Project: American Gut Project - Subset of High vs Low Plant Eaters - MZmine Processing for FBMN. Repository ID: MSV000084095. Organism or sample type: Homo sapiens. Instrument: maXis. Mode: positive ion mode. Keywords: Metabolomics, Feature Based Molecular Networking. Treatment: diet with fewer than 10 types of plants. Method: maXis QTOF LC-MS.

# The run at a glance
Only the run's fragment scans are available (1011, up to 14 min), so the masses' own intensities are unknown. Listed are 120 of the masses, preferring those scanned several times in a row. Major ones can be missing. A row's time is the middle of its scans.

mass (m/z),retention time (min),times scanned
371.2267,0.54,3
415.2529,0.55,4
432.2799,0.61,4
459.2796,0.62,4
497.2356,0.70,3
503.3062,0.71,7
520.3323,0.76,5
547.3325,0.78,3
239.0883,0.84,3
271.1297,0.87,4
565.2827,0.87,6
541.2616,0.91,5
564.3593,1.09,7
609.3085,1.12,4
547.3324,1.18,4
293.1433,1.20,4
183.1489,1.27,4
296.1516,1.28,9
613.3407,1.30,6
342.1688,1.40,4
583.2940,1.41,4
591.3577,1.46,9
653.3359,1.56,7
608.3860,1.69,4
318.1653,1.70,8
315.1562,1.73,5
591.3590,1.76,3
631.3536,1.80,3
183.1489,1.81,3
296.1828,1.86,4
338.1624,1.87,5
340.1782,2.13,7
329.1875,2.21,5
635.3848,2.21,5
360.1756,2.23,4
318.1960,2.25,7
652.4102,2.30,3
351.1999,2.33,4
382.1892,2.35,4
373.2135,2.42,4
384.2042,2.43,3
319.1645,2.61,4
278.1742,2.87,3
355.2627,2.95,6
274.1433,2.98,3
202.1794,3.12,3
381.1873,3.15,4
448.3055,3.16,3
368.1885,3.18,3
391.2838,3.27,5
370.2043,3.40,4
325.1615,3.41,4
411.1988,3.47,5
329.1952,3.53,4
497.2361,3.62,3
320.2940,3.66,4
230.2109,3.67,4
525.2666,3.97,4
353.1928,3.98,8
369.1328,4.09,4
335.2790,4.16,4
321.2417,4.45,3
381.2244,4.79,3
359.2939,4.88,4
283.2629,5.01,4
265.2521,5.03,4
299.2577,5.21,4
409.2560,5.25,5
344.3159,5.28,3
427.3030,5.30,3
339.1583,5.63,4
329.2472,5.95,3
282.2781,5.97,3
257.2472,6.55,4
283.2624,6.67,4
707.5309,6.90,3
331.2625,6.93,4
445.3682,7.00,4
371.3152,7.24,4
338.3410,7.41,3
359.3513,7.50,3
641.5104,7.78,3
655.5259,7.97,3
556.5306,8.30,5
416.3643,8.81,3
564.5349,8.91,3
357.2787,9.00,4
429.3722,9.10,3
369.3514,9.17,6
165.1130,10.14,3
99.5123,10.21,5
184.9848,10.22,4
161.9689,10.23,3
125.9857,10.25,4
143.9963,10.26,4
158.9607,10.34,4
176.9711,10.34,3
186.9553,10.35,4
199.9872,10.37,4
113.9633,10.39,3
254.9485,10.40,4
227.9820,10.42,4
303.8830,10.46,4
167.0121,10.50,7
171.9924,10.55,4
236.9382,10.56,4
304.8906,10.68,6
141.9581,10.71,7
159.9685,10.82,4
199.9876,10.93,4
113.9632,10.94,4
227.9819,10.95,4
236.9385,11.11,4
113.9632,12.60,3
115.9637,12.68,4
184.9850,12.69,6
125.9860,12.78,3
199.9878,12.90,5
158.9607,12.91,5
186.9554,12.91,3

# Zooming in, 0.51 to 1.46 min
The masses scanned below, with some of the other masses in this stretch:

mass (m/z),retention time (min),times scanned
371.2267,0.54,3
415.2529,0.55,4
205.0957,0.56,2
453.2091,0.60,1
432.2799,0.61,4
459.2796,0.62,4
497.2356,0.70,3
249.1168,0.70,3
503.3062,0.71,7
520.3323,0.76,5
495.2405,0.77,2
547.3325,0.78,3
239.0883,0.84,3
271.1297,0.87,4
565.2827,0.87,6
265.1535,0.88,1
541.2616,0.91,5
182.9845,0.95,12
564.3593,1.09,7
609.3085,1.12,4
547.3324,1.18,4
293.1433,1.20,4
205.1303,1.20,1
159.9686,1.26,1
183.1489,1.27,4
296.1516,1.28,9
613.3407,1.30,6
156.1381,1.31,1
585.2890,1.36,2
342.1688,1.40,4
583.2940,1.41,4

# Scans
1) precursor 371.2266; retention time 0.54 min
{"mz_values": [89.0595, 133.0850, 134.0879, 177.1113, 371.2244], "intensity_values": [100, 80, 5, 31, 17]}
Octaethylene glycol, OCCOCCOCCOCCOCCOCCOCCOCCO; C16H34O9, [M+H]+. No standard was run. Likely class: Organooxygen compounds.
Assigned peaks:
- 371.2244 C16H35O9+ (precursor)
- 177.1113 C8H17O4+ from *CCOCCOCCOCCO
- 133.0850 C6H13O3+ from *CCOCCOCCO
- 89.0595 C4H9O2+ from *CCOCCO
Ranked candidates for C16H34O9 [M+H]+:
- 0.92 Octaethylene glycol, OCCOCCOCCOCCOCCOCCOCCOCCO
- 0.08 none of these

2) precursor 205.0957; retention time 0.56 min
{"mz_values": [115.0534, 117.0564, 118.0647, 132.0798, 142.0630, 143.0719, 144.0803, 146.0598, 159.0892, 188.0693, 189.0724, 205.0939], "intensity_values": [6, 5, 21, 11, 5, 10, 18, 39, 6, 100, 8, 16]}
Putatively Tryptophan (C11H12N2O2, [M+H]+): c12ccccc1[nH]cc2CC(N)C(=O)O Ambiguous: O=C(O)CNCc1c[nH]c2ccccc12 fits too. Class: Organoheterocyclic compounds / Indoles and derivatives.
Assigned peaks:
- 205.0939 C11H13N2O2+ (precursor)
- 188.0693 C11H10NO2+ (NH3 lost)
- 146.0598 C9H8NO+ (C2H5NO lost)
- 144.0803 C10H10N+ (CH3NO2 lost)
- 143.0719 C10H9N+•
- 132.0798 C9H10N+ (C2H3NO2 lost)
- 118.0647 C8H8N+ (C3H5NO2 lost)
- 115.0534 C9H7+ (C2H6N2O2 lost)

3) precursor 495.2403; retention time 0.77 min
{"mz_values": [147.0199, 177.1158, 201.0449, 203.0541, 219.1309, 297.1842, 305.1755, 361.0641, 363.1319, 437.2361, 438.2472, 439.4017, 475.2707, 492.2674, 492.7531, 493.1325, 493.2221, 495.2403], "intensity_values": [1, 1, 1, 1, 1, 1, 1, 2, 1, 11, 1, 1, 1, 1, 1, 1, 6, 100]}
Tentative composition C20H40NaO12+.
Assigned peaks:
- 495.2403 C20H40NaO12+ (precursor)
- 437.2361 C20H37O10+
- 203.0541 C8H11O6+

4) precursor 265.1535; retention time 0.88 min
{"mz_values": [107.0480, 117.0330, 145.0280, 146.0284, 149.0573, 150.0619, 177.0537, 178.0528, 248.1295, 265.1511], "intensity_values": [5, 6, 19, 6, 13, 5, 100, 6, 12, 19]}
Formula: undetermined. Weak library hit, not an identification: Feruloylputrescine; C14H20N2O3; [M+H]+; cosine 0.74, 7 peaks.

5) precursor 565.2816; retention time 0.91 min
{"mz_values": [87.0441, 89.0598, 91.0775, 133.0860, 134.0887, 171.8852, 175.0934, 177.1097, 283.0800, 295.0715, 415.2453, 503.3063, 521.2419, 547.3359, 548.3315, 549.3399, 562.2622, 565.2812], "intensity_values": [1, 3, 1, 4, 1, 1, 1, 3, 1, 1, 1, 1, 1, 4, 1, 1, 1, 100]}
Fragments with one fitting formula: 133.0860 C6H13O3+, 89.0598 C4H9O2+, 87.0441 C4H7O2+. Possible markers: 133.0860 (polyethylene glycol unit), 89.0598 (polyethylene glycol unit). Formula: undetermined. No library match.

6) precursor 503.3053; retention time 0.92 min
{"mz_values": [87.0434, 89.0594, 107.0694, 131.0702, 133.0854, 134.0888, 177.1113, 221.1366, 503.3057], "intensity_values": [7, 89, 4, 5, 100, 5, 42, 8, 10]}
[M+H]+, C22H46O12, OCCOCCOCCOCCOCCOCCOCCOCCOCCOCCOCCO, undecaethylene glycol [level 2]. Class: Organic oxygen compounds > Organooxygen compounds.
Assigned peaks:
- 503.3057 C22H47O12+ (precursor)
- 221.1366 C10H21O5+ from *CCOCCOCCOCCOCCO
- 177.1113 C8H17O4+ from *CCOCCOCCOCCO
- 133.0854 C6H13O3+ from *CCOCCOCCO
- 131.0702 C6H11O3+
- 107.0694 C4H11O3+ from *OCCOCCO
- 89.0594 C4H9O2+ from *CCOCCO
- 87.0434 C4H7O2+

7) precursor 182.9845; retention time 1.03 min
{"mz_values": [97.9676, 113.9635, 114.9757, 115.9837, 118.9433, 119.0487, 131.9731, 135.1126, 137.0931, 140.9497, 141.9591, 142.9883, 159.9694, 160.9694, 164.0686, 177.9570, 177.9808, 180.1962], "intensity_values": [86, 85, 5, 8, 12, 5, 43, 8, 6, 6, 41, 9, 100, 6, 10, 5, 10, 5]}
Likely inorganic or metal-containing ion.

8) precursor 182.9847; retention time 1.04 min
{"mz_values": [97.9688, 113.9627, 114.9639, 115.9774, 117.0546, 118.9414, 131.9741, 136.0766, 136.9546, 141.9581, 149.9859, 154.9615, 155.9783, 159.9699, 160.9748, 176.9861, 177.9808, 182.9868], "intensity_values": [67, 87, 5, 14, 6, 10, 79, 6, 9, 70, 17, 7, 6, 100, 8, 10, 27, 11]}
Likely inorganic or metal-containing ion.

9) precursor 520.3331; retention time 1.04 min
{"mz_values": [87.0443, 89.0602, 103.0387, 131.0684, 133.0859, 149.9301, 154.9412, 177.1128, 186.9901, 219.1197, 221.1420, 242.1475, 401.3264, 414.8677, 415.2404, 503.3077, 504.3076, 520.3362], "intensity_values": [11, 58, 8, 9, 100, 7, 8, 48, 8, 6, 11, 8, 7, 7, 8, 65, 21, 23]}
Elutes with scan 6, and together they fit one molecule, C22H46O12, as [M+H]+ there and [M+NH4]+ here. Likely undecaethylene glycol, OCCOCCOCCOCCOCCOCCOCCOCCOCCOCCOCCO (C22H46O12, [M+NH4]+). A better scan would help confirm this.
Assigned peaks:
- 520.3362 C22H50NO12+ (precursor)
- 133.0859 C6H13O3+ from *CCOCCOCCO
- 103.0387 C4H7O3+
- 89.0602 C4H9O2+ from *CCOCCO
- 87.0443 C4H7O2+
Ranked candidates for C22H46O12 [M+NH4]+:
- 0.78 undecaethylene glycol, OCCOCCOCCOCCOCCOCCOCCOCCOCCOCCOCCO
- 0.22 none of these

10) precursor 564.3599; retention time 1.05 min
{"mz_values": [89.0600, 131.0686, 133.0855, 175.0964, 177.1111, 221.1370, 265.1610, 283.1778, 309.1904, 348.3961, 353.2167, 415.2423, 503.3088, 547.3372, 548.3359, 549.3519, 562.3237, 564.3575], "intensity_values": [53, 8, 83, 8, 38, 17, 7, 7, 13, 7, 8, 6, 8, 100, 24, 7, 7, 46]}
Ion formula C24H54NO13+; adduct and structure open. A better scan would help confirm this.
Assigned peaks:
- 564.3575 C24H54NO13+ (precursor)
- 309.1904 C14H29O7+
- 221.1370 C10H21O5+
- 177.1111 C8H17O4+
- 175.0964 C8H15O4+
- 133.0855 C6H13O3+
- 89.0600 C4H9O2+

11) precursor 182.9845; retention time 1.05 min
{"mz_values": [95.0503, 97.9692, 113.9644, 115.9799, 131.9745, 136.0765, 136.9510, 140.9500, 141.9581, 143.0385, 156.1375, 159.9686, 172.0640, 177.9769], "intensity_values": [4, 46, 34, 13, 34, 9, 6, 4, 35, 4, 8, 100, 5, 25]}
Likely inorganic or metal-containing ion.

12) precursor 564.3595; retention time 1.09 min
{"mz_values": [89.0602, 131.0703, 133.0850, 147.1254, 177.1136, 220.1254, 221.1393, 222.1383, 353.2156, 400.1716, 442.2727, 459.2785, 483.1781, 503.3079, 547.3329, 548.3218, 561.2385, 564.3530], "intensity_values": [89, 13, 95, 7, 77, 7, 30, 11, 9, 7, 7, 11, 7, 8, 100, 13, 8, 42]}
Ion formula C24H54NO13+; adduct and structure open. Likely class: Organooxygen compounds.
Assigned peaks:
- 564.3530 C24H54NO13+ (precursor)
- 459.2785 C20H43O11+ (C4H11NO2 lost)
- 221.1393 C13H19NO2+•
- 177.1136 C11H15NO+•
- 133.0850 C6H13O3+
- 131.0703 C6H11O3+
- 89.0602 C4H9O2+

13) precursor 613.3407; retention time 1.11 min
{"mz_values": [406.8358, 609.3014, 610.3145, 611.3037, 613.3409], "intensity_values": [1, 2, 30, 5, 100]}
Tentative composition C26H54NaO14+. Another ion of the same compound would help confirm this.

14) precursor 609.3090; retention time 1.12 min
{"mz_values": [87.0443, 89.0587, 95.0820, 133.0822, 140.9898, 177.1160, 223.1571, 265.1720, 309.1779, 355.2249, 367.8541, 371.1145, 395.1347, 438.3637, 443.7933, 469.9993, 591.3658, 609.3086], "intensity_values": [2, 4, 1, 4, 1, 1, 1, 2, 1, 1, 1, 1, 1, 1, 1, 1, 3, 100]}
Fragments with one fitting formula: 89.0587 C4H9O2+, 87.0443 C4H7O2+. Possible markers: 89.0587 (polyethylene glycol unit). Formula: undetermined. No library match.

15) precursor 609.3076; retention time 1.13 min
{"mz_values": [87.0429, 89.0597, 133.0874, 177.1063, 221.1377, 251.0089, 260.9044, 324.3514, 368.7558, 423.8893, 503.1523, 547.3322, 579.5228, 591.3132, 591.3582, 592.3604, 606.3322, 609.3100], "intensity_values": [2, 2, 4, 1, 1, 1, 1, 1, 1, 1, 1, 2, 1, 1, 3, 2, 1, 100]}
Fragments with one fitting formula: 89.0597 C4H9O2+. Possible markers: 89.0597 (polyethylene glycol unit). Formula: undetermined. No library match.

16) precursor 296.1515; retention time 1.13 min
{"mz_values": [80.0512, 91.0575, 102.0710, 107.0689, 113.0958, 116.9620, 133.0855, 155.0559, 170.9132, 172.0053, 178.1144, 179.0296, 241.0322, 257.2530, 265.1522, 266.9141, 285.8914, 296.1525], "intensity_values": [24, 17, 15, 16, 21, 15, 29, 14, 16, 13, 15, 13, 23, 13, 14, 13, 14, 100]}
Fragments with one fitting formula: 133.0855 C6H13O3+, 113.0958 C7H13O+. Possible markers: 133.0855 (polyethylene glycol unit). Formula: undetermined. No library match.

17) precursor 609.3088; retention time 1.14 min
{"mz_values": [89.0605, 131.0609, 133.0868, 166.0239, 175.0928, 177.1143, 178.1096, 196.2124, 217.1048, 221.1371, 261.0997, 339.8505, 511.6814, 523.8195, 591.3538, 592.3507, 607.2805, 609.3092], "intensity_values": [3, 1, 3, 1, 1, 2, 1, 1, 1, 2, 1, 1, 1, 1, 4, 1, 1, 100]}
Fragments with one fitting formula: 166.0239 C6H4N3O3+. Formula: undetermined. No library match.

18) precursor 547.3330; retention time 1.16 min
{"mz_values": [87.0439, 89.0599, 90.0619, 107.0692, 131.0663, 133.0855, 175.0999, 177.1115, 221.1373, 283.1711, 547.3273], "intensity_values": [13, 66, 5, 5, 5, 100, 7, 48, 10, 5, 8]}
Tentatively dodecaethylene glycol, OCCOCCOCCOCCOCCOCCOCCOCCOCCOCCOCCOCCO (C24H50O13, [M+H]+). Likely class: Organooxygen compounds.
Assigned peaks:
- 547.3273 C24H51O13+ (precursor)
- 221.1373 C10H21O5+
- 177.1115 C8H17O4+
- 133.0855 C6H13O3+
- 107.0692 C4H11O3+
- 89.0599 C4H9O2+
- 87.0439 C4H7O2+
Ranked candidates for C24H50O13 [M+H]+:
- 0.69 dodecaethylene glycol, OCCOCCOCCOCCOCCOCCOCCOCCOCCOCCOCCOCCO
- 0.31 none of these

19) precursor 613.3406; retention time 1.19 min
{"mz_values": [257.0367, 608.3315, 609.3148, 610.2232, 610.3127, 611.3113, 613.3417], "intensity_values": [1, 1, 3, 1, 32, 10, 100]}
Tentative composition C26H54NaO14+. Another ion of the same compound would help confirm this.

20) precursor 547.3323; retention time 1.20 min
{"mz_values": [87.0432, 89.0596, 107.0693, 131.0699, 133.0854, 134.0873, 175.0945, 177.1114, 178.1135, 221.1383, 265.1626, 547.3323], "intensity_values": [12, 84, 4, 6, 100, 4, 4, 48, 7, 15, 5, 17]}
Likely dodecaethylene glycol, OCCOCCOCCOCCOCCOCCOCCOCCOCCOCCOCCOCCO (C24H50O13, [M+H]+). Likely class: Organooxygen compounds.
Assigned peaks:
- 547.3323 C24H51O13+ (precursor)
- 265.1626 C12H25O6+ from *CCOCCOCCOCCOCCOCCO
- 221.1383 C10H21O5+ from *CCOCCOCCOCCOCCO
- 177.1114 C8H17O4+ from *CCOCCOCCOCCO
- 133.0854 C6H13O3+ from *CCOCCOCCO
- 131.0699 C6H11O3+
- 107.0693 C4H11O3+ from *OCCOCCO
- 89.0596 C4H9O2+ from *CCOCCO
- 87.0432 C4H7O2+
Ranked candidates for C24H50O13 [M+H]+:
- 0.71 dodecaethylene glycol, OCCOCCOCCOCCOCCOCCOCCOCCOCCOCCOCCOCCO
- 0.29 none of these

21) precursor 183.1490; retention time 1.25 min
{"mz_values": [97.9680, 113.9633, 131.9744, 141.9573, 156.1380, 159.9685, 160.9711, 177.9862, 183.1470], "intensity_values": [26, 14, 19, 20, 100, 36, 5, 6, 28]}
Ion C10H19N2O+, likely [M+H]+ of C10H18N2O; structure open.

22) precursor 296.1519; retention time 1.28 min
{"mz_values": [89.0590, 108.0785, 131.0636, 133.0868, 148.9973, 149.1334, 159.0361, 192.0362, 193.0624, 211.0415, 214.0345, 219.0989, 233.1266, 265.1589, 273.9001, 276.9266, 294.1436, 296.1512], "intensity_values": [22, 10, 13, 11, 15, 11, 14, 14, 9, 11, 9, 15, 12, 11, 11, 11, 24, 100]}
Fragments with one fitting formula: 89.0590 C4H9O2+. Possible markers: 89.0590 (polyethylene glycol unit). Formula: undetermined. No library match.

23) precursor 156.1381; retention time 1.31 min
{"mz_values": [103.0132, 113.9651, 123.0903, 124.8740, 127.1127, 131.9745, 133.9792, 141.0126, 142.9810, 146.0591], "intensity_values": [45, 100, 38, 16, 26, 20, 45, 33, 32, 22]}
Tentative composition C9H18NO+.

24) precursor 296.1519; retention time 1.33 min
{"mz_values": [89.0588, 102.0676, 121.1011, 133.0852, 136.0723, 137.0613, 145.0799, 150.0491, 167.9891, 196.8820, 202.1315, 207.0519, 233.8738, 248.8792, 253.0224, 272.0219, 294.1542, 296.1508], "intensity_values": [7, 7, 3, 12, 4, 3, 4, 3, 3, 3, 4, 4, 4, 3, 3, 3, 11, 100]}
Fragments with one fitting formula: 133.0852 C6H13O3+, 121.1011 C9H13+, 89.0588 C4H9O2+. Possible markers: 133.0852 (polyethylene glycol unit), 89.0588 (polyethylene glycol unit). Formula: undetermined. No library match.

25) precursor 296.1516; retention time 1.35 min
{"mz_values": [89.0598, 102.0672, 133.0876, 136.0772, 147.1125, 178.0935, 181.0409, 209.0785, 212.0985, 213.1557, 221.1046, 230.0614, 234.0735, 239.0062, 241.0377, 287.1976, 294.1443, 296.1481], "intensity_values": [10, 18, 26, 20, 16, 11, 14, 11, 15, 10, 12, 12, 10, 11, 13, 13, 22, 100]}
Fragments with one fitting formula: 89.0598 C4H9O2+. Possible markers: 89.0598 (polyethylene glycol unit). Formula: undetermined. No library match.

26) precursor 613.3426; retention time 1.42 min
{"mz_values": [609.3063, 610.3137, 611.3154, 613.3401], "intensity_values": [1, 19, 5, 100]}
Tentative composition C26H54NaO14+. Another ion of the same compound would help confirm this.

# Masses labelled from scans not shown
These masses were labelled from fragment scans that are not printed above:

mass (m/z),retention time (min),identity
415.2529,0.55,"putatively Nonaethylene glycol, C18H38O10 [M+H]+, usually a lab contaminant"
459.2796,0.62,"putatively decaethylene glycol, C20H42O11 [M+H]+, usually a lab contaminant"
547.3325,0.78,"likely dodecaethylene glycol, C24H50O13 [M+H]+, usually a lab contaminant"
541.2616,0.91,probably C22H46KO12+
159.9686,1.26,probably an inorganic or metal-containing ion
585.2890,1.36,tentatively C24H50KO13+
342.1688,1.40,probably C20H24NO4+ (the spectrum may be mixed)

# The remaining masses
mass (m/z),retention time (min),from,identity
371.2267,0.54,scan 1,"Octaethylene glycol, C16H34O9 [M+H]+, usually a lab contaminant"
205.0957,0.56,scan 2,"putatively Tryptophan or an isomer, C11H12N2O2 [M+H]+"
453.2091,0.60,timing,"probably [M+K]+ of the molecule that gives 415.2529 (putatively Nonaethylene glycol), usually a lab contaminant"
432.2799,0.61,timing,"probably [M+NH4]+ of the molecule that gives 415.2529 (putatively Nonaethylene glycol), usually a lab contaminant"
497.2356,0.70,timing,"probably [M+K]+ of the molecule that gives 459.2796 (putatively decaethylene glycol), usually a lab contaminant"
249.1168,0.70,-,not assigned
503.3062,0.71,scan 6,"putatively undecaethylene glycol, C22H46O12 [M+H]+, usually a lab contaminant"
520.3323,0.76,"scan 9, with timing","probably [M+NH4]+ of the molecule that gives 503.3062 (putatively undecaethylene glycol), usually a lab contaminant"
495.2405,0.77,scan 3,tentatively C20H40NaO12+
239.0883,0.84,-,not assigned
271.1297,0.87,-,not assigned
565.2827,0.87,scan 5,not assigned
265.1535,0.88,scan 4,not assigned
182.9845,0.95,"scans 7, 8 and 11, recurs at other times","probably an inorganic or metal-containing ion (perhaps background, or a peak's tail)"
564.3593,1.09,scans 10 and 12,probably C24H54NO13+
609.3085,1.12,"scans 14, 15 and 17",not assigned
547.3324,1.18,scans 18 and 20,"likely dodecaethylene glycol, C24H50O13 [M+H]+, usually a lab contaminant"
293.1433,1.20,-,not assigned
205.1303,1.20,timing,probably [M+Na]+ of the molecule that gives 183.1489 (C10H18N2O)
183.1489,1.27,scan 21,probably C10H18N2O [M+H]+
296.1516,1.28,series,"likely an ethoxylated polymer, in a series 44.026 Da apart in neutral mass"
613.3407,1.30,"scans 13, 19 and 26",tentatively C26H54NaO14+
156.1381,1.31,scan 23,tentatively C9H18NO+
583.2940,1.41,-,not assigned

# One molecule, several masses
- At 0.55 min, 3 masses probably come from one molecule, putatively Nonaethylene glycol (C18H38O10), usually a lab contaminant: 415.2529 [M+H]+, 432.2799 [M+NH4]+ and 453.2091 [M+K]+.
- At 0.62 min, 2 masses probably come from one molecule, putatively decaethylene glycol (C20H42O11), usually a lab contaminant: 459.2796 [M+H]+ and 497.2356 [M+K]+.
- At 0.71 min, 2 masses probably come from one molecule, putatively undecaethylene glycol (C22H46O12), usually a lab contaminant: 503.3062 [M+H]+ and 520.3323 [M+NH4]+.
- At 1.27 min, 2 masses probably come from one molecule, C10H18N2O: 183.1489 [M+H]+ and 205.1303 [M+Na]+.